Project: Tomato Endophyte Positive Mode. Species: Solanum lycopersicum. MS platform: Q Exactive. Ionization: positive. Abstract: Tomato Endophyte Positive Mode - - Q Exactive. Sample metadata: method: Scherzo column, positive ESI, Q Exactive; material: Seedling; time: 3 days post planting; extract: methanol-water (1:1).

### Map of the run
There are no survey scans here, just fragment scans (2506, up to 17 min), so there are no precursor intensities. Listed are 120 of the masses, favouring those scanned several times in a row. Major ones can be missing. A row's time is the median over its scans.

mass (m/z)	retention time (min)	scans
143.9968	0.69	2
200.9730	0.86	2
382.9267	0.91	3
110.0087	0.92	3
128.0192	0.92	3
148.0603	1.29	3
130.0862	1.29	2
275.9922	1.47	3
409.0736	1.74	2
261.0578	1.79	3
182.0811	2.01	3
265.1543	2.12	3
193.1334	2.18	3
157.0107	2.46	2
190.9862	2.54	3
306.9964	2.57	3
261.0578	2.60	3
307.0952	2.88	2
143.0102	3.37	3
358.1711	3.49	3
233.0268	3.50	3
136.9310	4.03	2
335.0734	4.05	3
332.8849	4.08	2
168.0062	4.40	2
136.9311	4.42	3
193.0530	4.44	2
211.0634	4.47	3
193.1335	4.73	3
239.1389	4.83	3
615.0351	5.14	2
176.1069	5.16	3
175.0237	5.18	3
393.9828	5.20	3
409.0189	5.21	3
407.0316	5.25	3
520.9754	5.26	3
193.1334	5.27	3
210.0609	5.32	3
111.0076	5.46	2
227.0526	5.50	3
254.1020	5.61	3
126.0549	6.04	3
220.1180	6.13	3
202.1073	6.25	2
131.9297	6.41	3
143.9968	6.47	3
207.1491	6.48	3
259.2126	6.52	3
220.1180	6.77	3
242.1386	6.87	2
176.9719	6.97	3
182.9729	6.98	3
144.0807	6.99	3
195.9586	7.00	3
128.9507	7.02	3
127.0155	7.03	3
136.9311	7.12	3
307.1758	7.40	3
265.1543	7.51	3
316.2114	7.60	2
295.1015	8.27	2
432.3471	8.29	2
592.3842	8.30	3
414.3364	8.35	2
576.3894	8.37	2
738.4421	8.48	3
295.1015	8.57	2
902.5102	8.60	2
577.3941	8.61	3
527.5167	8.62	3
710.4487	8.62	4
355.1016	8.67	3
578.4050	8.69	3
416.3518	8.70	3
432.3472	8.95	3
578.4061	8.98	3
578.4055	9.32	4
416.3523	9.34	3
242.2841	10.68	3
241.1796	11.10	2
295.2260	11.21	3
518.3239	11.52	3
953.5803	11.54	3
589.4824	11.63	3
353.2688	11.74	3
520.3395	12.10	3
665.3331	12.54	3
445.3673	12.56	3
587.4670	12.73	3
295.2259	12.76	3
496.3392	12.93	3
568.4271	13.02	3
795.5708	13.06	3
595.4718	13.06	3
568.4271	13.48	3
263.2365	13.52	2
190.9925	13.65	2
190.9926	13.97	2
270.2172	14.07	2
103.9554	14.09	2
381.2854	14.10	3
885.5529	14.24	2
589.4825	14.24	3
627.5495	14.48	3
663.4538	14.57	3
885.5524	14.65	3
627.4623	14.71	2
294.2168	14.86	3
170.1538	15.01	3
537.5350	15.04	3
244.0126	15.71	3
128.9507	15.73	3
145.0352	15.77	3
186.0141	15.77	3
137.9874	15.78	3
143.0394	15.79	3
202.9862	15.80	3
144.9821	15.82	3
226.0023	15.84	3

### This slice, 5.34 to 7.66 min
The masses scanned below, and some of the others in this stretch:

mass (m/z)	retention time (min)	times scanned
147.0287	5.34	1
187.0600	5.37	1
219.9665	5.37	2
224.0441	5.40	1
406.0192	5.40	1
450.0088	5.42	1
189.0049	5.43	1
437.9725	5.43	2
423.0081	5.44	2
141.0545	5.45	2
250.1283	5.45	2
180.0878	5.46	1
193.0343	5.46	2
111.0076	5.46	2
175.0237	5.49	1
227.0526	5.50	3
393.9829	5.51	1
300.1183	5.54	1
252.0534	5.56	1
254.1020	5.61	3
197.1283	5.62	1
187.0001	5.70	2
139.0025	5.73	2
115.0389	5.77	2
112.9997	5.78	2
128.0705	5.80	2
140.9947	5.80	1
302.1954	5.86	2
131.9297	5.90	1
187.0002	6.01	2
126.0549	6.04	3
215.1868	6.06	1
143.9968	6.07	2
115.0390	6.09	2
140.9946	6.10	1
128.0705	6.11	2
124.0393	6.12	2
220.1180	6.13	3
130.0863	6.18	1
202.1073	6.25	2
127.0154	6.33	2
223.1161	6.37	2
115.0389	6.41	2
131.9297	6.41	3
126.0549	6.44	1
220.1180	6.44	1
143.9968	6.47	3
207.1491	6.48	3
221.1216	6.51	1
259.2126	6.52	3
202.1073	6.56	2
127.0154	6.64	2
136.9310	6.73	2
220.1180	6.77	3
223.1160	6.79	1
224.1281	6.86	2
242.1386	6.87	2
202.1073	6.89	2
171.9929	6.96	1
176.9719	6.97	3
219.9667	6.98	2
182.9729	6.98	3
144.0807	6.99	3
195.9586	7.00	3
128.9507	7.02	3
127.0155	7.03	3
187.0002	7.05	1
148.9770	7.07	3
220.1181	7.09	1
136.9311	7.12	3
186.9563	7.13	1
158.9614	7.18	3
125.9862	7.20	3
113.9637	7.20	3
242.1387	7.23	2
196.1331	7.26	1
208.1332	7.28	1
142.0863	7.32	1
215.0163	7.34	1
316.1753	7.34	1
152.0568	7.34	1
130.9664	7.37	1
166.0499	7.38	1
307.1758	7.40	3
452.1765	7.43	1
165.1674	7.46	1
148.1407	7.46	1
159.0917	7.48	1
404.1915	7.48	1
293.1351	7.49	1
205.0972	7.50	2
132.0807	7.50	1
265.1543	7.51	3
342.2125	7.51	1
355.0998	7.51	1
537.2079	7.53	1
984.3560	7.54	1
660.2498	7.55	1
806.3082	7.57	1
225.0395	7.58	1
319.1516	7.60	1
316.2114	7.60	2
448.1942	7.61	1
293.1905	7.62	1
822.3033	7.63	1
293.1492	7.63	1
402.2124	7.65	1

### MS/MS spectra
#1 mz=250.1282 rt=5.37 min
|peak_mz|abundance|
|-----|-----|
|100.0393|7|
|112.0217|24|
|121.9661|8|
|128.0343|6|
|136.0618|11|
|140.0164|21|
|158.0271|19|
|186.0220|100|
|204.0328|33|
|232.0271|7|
Tentative composition C10H20NO6+. This ion alone may not settle the call. Some main peaks are unassigned, so the spectrum may be mixed.

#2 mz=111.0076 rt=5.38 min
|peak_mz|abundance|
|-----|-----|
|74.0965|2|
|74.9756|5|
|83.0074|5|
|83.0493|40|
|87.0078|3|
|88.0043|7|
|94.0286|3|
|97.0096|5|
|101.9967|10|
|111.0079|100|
The ion is C5H3O3+. Possibly formed in the source.

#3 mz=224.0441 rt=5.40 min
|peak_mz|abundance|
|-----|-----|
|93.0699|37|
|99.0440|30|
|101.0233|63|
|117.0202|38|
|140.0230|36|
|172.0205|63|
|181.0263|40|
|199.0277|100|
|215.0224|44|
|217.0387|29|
Small ions: 101.0233 C4H5O3+. Formula: undetermined. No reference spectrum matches.

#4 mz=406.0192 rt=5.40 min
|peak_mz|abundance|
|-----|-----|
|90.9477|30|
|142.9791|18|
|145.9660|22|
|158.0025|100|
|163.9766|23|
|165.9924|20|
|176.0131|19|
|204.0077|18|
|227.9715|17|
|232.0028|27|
Likely inorganic or metal-containing ion. Confidence 0.80.

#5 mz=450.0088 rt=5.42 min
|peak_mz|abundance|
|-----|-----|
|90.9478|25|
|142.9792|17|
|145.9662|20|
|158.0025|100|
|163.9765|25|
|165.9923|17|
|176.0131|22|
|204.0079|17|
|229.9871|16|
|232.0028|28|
Likely inorganic or metal-containing ion. Confidence 0.80.

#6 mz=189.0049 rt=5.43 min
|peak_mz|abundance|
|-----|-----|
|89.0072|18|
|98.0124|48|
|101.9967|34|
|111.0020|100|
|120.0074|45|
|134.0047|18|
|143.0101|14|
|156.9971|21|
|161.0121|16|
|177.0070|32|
Formula: undetermined. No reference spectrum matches.

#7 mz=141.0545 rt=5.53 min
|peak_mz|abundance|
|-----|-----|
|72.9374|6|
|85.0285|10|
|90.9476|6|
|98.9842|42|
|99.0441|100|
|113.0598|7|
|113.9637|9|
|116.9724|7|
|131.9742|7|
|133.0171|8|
The ion is C7H9O3+. Possibly formed in the source. Confidence 0.95.
Fragment ions:
  85.0285: C4H5O2+ loss of C3H4O
  99.0441: C5H7O2+ loss of C2H2O
  113.0598: C6H9O2+ loss of CO

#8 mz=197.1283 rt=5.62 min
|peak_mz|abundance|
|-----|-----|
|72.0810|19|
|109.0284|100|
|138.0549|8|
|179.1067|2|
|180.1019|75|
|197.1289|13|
The ion is C10H17N2O2+. Confidence 1.00. Class: Furans.
Fragment ions:
  72.0810: C4H10N+
  109.0284: C6H5O2+ loss of C4H12N2
  138.0549: C7H8NO2+ loss of C3H9N
  180.1019: C10H14NO2+ loss of NH3
  197.1289: C10H17N2O2+ precursor

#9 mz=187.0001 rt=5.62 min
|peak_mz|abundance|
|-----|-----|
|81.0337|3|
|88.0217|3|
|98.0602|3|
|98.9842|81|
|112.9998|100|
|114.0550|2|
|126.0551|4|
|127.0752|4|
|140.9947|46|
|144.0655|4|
Likely formula C3H7O7P ([M+H]+, ion C3H8O7P+). Confidence 0.99.
Fragment ions:
  98.9842: H4O4P+ loss of C3H4O3
  112.9998: CH6O4P+ loss of C2H2O3
  140.9947: C2H6O5P+ loss of CH2O2
Possible structures for C3H7O7P [M+H]+ (probability):
  0.24 3-phosphoglyceric acid, O=C(O)C(O)COP(=O)(O)O
  0.11 2-phosphoglyceric acid, O=C(O)C(CO)OP(=O)(O)O
  0.65 something else

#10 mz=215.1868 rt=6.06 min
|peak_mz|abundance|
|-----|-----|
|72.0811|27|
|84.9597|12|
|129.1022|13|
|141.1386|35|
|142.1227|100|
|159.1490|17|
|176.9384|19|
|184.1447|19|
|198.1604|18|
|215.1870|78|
Likely formula C10H22N4O ([M+H]+, ion C10H23N4O+). Confidence 0.94. Class: Carboxylic acids and derivatives.
Fragment ions:
  72.0811: C4H10N+
  129.1022: C6H13N2O+ loss of C4H10N2
  141.1386: C8H17N2+ loss of C2H6N2O
  142.1227: C8H16NO+ loss of C2H7N3
  159.1490: C8H19N2O+ loss of C2H4N2
  184.1447: C9H18N3O+ loss of CH5N
  198.1604: C10H20N3O+ loss of NH3
  215.1870: C10H23N4O+ precursor

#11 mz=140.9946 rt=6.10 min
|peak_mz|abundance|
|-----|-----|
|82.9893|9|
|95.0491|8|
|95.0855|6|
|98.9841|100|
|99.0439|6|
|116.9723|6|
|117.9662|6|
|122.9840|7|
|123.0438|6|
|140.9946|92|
The ion is C2H6O5P+. Possibly formed in the source. Confidence 0.97.
Fragment ions:
  82.9893: H4O3P+ loss of C2H2O2
  98.9841: H4O4P+ loss of C2H2O
  122.9840: C2H4O4P+ loss of H2O
  140.9946: C2H6O5P+ precursor

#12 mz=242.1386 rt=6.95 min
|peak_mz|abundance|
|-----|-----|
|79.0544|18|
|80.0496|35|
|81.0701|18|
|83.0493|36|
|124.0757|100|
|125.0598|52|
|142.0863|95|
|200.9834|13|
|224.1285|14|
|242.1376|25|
Likely formula C12H19NO4 ([M+H]+, ion C12H20NO4+). Confidence 0.87.
Fragment ions:
  79.0544: C6H7+
  80.0496: C5H6N+
  81.0701: C6H9+
  83.0493: C5H7O+
  124.0757: C7H10NO+
  125.0598: C7H9O2+
  142.0863: C7H12NO2+
  224.1285: C12H18NO3+ loss of H2O
  242.1376: C12H20NO4+ precursor

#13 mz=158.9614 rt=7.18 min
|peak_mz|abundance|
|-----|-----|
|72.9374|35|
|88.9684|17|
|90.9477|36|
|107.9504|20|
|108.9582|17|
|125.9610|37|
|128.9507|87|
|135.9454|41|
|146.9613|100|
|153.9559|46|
Likely salt cluster ion. Confidence 0.80.

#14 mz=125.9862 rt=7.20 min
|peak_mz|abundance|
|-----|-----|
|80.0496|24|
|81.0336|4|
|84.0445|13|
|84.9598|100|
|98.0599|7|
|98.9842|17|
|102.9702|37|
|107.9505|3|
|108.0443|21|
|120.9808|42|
Probably not a sample metabolite as such: calcium adduct ion, CaC3H4NO2+. Confidence 0.65.

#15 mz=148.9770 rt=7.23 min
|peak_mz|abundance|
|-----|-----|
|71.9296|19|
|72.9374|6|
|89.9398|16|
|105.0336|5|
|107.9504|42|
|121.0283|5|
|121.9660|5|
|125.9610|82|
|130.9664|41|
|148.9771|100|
Probably not a sample metabolite as such: iron adduct ion, FeC2H7NO3+. Confidence 0.97.

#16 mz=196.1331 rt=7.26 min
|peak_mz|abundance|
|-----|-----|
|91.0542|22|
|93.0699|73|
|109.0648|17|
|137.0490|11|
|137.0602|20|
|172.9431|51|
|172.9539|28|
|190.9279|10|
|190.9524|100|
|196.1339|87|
The ion is C11H18NO2+.

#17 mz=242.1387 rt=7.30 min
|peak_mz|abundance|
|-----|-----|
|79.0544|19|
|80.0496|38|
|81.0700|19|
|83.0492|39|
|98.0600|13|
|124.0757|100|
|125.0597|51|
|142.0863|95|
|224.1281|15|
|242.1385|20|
Likely formula C12H19NO4 ([M+H]+, ion C12H20NO4+). Confidence 0.87.
Fragment ions:
  79.0544: C6H7+
  80.0496: C5H6N+
  81.0700: C6H9+
  83.0492: C5H7O+
  98.0600: C5H8NO+
  124.0757: C7H10NO+
  125.0597: C7H9O2+
  142.0863: C7H12NO2+
  224.1281: C12H18NO3+ loss of H2O
  242.1385: C12H20NO4+ precursor

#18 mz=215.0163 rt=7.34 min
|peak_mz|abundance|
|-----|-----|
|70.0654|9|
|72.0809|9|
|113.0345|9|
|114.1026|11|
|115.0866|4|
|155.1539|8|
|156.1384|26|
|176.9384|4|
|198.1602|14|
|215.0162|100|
Formula: undetermined. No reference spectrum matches.

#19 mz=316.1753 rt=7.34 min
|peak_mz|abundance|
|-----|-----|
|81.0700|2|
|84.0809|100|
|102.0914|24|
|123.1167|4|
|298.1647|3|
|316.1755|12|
The ion is C15H26NO6+. Confidence 0.98.
Fragment ions:
  84.0809: C5H10N+
  102.0914: C5H12NO+
  123.1167: C9H15+
  316.1755: C15H26NO6+ precursor

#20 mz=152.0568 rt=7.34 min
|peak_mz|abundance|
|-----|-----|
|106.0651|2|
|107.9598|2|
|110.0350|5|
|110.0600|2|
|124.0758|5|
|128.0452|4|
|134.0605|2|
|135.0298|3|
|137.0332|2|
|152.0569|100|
The ion is C5H6N5O+.

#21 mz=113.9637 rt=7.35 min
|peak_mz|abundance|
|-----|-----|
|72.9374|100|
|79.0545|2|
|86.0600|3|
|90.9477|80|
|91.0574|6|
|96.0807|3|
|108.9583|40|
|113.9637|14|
Probably not a sample metabolite as such: iron adduct ion, FeC2H4NO+. Confidence 0.97.

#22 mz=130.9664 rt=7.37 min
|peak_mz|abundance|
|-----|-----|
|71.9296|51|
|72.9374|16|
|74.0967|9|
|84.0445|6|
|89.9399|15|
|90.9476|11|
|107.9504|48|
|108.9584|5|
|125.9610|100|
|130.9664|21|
Likely inorganic or metal-containing ion. Confidence 0.80.

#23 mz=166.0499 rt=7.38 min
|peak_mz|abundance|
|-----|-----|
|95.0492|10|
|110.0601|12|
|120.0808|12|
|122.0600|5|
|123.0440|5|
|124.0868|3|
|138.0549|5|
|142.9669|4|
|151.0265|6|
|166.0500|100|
Likely formula C8H7NO3 ([M+H]+, ion C8H8NO3+). Confidence 0.87.
Fragment ions:
  95.0492: C6H7O+ loss of C2HNO2
  110.0601: C6H8NO+ loss of C2O2
  122.0600: C7H8NO+ loss of CO2
  123.0440: C7H7O2+ loss of HNCO
  138.0549: C7H8NO2+ loss of CO
  151.0265: C7H5NO3+•
  166.0500: C8H8NO3+ precursor
Possible structures for C8H7NO3 [M+H]+ (probability):
  0.45 Coixol, COc1ccc2nc(O)oc2c1
  0.11 5-methoxy-3H-1,3-benzoxazol-2-one, COc1ccc2oc(=O)[nH]c2c1
  0.44 something else

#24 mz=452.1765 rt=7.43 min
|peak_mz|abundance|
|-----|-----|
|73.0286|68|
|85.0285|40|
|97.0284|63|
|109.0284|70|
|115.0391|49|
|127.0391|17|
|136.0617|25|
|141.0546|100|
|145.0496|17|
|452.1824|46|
The ion is C18H30NO12+. Confidence 1.00.
Fragment ions:
  73.0286: C3H5O2+
  85.0285: C4H5O2+
  97.0284: C5H5O2+
  109.0284: C6H5O2+
  115.0391: C5H7O3+
  127.0391: C6H7O3+
  141.0546: C7H9O3+
  145.0496: C6H9O4+

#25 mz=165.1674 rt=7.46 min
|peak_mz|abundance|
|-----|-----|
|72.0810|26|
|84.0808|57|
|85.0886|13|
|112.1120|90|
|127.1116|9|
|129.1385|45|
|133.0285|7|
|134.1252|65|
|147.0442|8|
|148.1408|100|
Losses from the precursor: NH3 to 148.1408, CH5N to 134.1252. Formula: undetermined. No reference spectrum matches.

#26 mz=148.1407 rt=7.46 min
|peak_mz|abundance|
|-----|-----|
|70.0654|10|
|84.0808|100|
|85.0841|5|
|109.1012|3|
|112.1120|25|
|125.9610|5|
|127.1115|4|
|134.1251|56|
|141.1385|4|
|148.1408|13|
Formula: undetermined. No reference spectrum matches.

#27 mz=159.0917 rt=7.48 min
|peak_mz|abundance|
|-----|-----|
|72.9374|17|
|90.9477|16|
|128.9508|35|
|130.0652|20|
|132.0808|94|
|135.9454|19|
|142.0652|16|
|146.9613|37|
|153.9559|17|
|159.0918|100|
The ion is C10H11N2+.

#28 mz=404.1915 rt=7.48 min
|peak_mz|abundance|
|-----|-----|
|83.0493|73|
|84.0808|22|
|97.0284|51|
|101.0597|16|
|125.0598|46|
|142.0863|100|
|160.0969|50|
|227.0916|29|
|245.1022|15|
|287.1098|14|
The ion is best explained as C18H30NO9+.
Fragment ions:
  83.0493: C5H7O+
  84.0808: C5H10N+
  97.0284: C5H5O2+
  101.0597: C5H9O2+
  125.0598: C7H9O2+
  142.0863: C7H12NO2+
  160.0969: C7H14NO3+
  227.0916: C11H15O5+
  245.1022: C11H17O6+

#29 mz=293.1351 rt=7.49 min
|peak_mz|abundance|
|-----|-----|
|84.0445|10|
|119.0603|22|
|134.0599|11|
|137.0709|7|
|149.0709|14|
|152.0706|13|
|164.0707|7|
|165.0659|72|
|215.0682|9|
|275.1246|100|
Losses from the precursor: H2O to 275.1246. Small ions: 84.0445 C4H6NO+. Formula: undetermined. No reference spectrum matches.

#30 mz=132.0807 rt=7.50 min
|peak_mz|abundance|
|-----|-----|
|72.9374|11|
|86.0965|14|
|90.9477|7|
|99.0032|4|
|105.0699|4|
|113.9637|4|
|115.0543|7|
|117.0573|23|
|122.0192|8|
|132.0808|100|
The ion is C9H10N+.

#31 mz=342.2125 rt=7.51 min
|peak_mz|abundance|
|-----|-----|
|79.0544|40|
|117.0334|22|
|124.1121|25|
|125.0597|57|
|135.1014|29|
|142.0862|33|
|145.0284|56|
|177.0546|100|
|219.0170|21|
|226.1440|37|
Small ions: 142.0862 C7H12NO2+, 135.1014 C6H15O3+, 125.0597 C7H9O2+, 124.1121 C8H14N+, 79.0544 C6H7+. Formula: undetermined. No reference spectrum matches.

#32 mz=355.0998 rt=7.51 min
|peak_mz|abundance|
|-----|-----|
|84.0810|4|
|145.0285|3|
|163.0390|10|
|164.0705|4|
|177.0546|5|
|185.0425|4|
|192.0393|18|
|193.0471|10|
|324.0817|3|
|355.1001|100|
Losses from the precursor: C6H10O5 to 193.0471. Small ions: 84.0810 C5H10N+. Often a marker: 84.0810 (lysine or pipecolate immonium); isomers are possible. Formula: undetermined. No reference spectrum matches.

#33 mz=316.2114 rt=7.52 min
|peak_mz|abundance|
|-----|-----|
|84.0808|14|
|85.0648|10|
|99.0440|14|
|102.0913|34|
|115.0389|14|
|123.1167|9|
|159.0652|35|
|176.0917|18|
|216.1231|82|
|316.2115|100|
[M+H]+ of C16H29NO5; best candidate, uncertain: COC(=O)CCC(=O)OCCN1C(C)(C)CC(O)CC1(C)C. Confidence 0.65.
Fragment ions:
  84.0808: C5H10N+
  85.0648: C5H9O+
  99.0440: C5H7O2+
  102.0913: C5H12NO+
  115.0389: C5H7O3+
  123.1167: C9H15+
  159.0652: C7H11O4+
  176.0917: C7H14NO4+
  216.1231: C10H18NO4+
  316.2115: C16H30NO5+ precursor
Possible structures for C16H29NO5 [M+H]+ (probability):
  0.65 COC(=O)CCC(=O)OCCN1C(C)(C)CC(O)CC1(C)C
  0.06 C=C(CC(=O)OC)OOCCN1C(C)(C)CC(O)CC1(C)C
  0.03 COC(=O)CCC(=O)OCCN1C(C)(C)CCC(O)C1(C)C
  0.26 something else

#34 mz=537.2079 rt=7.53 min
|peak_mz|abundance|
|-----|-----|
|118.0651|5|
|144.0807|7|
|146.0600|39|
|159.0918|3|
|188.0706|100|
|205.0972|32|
Ranked ion formulas (unconfirmed): C25H33N2O11+ 0.54. Assuming C25H33N2O11+: peaks explained: 205.0972 C11H13N2O2+, 188.0706 C11H10NO2+, 146.0600 C9H8NO+, 144.0807 C10H10N+, 118.0651 C8H8N+. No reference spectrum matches.

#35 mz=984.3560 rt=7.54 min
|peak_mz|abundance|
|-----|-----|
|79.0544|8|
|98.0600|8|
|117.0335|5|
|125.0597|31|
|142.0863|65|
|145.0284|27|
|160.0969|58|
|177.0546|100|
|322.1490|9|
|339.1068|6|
Tentative composition C41H62NO26+. Confidence 0.57.
Fragment ions:
  79.0544: C6H7+
  98.0600: C5H8NO+
  117.0335: C8H5O+
  125.0597: C7H9O2+
  142.0863: C7H12NO2+
  145.0284: C9H5O2+
  160.0969: C7H14NO3+
  177.0546: C10H9O3+
  322.1490: C13H24NO8+
  339.1068: C16H19O8+

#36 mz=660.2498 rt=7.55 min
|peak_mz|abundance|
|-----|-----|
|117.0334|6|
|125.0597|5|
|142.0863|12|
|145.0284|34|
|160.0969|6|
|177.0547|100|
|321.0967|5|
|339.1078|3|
Tentative composition C29H42NO16+. Confidence 0.84.
Fragment ions:
  117.0334: C8H5O+
  125.0597: C7H9O2+
  142.0863: C7H12NO2+
  145.0284: C9H5O2+
  160.0969: C7H14NO3+
  177.0547: C10H9O3+
  321.0967: C16H17O7+

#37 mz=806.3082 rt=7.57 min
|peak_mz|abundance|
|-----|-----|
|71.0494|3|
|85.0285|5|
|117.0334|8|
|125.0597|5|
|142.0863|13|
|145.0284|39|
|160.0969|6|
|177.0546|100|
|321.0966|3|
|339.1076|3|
Tentative composition C35H52NO20+. Confidence 0.77.
Fragment ions:
  85.0285: C4H5O2+
  117.0334: C8H5O+
  125.0597: C7H9O2+
  142.0863: C7H12NO2+
  145.0284: C9H5O2+
  160.0969: C7H14NO3+
  177.0546: C10H9O3+

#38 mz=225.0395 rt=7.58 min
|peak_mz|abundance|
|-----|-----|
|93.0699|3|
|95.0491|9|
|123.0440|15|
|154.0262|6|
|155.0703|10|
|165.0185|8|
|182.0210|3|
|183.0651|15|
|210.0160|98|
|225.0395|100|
The ion is C10H9O6+. Confidence 1.00. Class: Coumarins and derivatives.
Fragment ions:
  95.0491: C6H7O+
  123.0440: C7H7O2+
  165.0185: C8H5O4+ loss of C2H4O2
  210.0160: C9H6O6+•
  225.0395: C10H9O6+ precursor

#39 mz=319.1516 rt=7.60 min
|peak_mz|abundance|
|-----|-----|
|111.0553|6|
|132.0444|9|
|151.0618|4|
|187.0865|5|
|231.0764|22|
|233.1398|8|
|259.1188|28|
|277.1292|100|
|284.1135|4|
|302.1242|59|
Losses from the precursor: NH3 to 302.1242. Ranked ion formulas (unconfirmed): C14H19N6O3+ 0.89. If right, neutral C14H18N6O3, [M+H]+. Assuming C14H19N6O3+: assigned product ions: 302.1242 C14H16N5O3+, 284.1135 C14H14N5O2+, 277.1292 C13H17N4O3+, 259.1188 C13H15N4O2+, 233.1398 C12H17N4O+, 231.0764 C12H11N2O3+, 187.0865 C11H11N2O+, 151.0618 C6H7N4O+, 132.0444 C8H6NO+, 111.0553 C5H7N2O+. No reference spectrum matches.

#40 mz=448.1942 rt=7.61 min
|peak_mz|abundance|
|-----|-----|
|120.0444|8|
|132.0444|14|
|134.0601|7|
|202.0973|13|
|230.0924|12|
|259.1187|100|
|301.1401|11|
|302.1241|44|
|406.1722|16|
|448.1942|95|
[M+H]+ of C19H25N7O6; best candidate, uncertain: NC1=NC2NCC(CNc3ccc(C(=O)NC(CCC(=O)O)C(=O)O)cc3)NC2C(=O)N1. Confidence 0.59. Class: Carboxylic acids and derivatives.
Fragment ions:
  120.0444: C7H6NO+
  132.0444: C8H6NO+
  134.0601: C8H8NO+
  202.0973: C11H12N3O+
  230.0924: C12H12N3O2+
  302.1241: C14H16N5O3+
  406.1722: C18H24N5O6+ loss of CH2N2
  448.1942: C19H26N7O6+ precursor
Possible structures for C19H25N7O6 [M+H]+ (probability):
  0.59 NC1=NC2NCC(CNc3ccc(C(=O)NC(CCC(=O)O)C(=O)O)cc3)NC2C(=O)N1
  0.41 something else

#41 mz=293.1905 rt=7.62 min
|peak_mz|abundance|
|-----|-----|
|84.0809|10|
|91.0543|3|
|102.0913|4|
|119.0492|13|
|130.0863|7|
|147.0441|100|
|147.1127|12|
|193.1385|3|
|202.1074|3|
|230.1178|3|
Small ions: 147.1127 C6H15N2O2+, 130.0863 C6H12NO2+, 84.0809 C5H10N+. Formula: undetermined. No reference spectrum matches.

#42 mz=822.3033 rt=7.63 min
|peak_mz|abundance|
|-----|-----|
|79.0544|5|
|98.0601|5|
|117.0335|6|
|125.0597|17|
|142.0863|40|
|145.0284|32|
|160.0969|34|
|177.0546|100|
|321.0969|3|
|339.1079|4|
Small ions: 160.0969 C7H14NO3+, 142.0863 C7H12NO2+, 125.0597 C7H9O2+, 98.0601 C5H8NO+. Formula: undetermined. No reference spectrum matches.

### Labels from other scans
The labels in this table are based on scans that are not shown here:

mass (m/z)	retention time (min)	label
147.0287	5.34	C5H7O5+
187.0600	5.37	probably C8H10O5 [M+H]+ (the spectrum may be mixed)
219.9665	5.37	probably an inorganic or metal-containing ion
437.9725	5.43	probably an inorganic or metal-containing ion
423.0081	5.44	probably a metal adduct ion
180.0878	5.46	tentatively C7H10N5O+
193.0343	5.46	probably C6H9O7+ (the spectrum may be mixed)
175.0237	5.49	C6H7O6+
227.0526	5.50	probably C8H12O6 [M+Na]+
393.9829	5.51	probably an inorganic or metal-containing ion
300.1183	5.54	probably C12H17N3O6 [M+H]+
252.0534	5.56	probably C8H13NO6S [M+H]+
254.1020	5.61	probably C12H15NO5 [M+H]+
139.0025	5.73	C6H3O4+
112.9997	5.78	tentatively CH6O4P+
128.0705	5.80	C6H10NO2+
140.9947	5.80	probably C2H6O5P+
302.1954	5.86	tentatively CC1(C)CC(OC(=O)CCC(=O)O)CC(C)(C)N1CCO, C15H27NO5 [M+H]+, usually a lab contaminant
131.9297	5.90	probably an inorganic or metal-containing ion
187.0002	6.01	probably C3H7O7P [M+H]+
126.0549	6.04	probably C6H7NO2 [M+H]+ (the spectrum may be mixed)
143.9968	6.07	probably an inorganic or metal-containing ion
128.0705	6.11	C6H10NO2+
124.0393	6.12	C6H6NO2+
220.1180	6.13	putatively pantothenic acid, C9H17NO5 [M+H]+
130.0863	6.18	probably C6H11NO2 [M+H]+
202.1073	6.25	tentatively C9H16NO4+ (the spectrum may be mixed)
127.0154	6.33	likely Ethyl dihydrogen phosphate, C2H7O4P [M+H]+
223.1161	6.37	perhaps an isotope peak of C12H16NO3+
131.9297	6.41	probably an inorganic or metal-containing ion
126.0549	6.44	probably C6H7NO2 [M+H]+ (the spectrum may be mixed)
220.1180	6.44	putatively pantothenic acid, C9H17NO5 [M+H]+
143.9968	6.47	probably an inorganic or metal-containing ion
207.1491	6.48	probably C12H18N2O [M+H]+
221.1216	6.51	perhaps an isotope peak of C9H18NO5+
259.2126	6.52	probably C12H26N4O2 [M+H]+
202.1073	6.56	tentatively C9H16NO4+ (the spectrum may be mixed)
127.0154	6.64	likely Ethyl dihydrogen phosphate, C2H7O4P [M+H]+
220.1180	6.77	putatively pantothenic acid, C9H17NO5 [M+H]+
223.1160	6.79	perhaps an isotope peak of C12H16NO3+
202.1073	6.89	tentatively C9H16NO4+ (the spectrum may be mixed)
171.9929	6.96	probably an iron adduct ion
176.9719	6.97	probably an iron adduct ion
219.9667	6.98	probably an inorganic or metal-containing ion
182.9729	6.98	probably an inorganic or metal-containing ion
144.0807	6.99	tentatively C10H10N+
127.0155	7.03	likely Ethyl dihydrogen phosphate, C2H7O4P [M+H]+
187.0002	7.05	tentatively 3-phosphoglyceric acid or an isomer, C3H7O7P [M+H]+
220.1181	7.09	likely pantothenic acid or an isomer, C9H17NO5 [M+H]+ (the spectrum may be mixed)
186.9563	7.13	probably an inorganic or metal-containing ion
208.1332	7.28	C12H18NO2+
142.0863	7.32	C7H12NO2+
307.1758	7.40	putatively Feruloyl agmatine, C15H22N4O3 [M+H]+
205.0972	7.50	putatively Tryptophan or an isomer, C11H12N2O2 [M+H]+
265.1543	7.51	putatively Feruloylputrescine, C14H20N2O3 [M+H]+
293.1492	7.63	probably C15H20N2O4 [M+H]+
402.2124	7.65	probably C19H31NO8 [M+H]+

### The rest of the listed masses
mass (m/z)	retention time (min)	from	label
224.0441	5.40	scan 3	unknown
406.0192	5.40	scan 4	probably an inorganic or metal-containing ion
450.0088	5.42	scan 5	probably an inorganic or metal-containing ion
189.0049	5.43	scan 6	unknown
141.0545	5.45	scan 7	probably C7H9O3+
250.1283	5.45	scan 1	tentatively C10H20NO6+ (the spectrum may be mixed)
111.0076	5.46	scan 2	probably C5H3O3+
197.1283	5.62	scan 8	C10H17N2O2+
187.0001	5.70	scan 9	probably C3H7O7P [M+H]+
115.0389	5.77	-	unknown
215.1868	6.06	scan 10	probably C10H22N4O [M+H]+
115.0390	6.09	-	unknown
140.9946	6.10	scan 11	probably C2H6O5P+
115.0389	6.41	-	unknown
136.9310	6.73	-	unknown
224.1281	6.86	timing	probably [M+H-H2O]+ of the molecule that gives 242.1386 (C12H19NO4)
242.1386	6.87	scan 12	probably C12H19NO4 [M+H]+
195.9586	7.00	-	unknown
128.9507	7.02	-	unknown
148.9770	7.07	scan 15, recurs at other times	probably an iron adduct ion (perhaps background, or a peak's tail)
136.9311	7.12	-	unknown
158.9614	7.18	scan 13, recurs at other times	probably a salt cluster ion (perhaps background, or a peak's tail)
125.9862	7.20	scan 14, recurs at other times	probably a calcium adduct ion (perhaps background, or a peak's tail)
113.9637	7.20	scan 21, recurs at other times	probably an iron adduct ion (perhaps background, or a peak's tail)
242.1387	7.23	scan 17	probably C12H19NO4 [M+H]+
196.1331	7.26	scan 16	probably C11H18NO2+
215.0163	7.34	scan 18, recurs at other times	unknown (perhaps background, or a peak's tail)
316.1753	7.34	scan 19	C15H26NO6+
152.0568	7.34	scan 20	probably C5H6N5O+
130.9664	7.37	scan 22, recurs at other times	probably an inorganic or metal-containing ion (perhaps background, or a peak's tail)
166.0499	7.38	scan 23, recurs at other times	probably C8H7NO3 [M+H]+ (perhaps background, or a peak's tail)
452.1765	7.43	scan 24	C18H30NO12+
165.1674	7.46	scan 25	unknown
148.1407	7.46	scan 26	unknown
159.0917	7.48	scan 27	probably C10H11N2+
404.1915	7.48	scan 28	C18H30NO9+
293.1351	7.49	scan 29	unknown
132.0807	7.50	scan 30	probably C9H10N+
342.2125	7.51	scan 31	unknown
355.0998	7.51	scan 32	unknown
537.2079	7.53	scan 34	unknown
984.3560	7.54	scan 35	tentatively C41H62NO26+
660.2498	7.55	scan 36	tentatively C29H42NO16+
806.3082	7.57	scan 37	tentatively C35H52NO20+
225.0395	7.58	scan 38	C10H9O6+
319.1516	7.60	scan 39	unknown
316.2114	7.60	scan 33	tentatively COC(=O)CCC(=O)OCCN1C(C)(C)CC(O)CC1(C)C, C16H29NO5 [M+H]+, usually a lab contaminant
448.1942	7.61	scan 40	tentatively NC1=NC2NCC(CNc3ccc(C(=O)NC(CCC(=O)O)C(=O)O)cc3)NC2C(=O)N1, C19H25N7O6 [M+H]+
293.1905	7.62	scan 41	unknown
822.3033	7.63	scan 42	unknown

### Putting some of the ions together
- At 6.87 min, 2 masses probably come from one molecule, C12H19NO4: 242.1386 [M+H]+ and 224.1281 [M+H-H2O]+.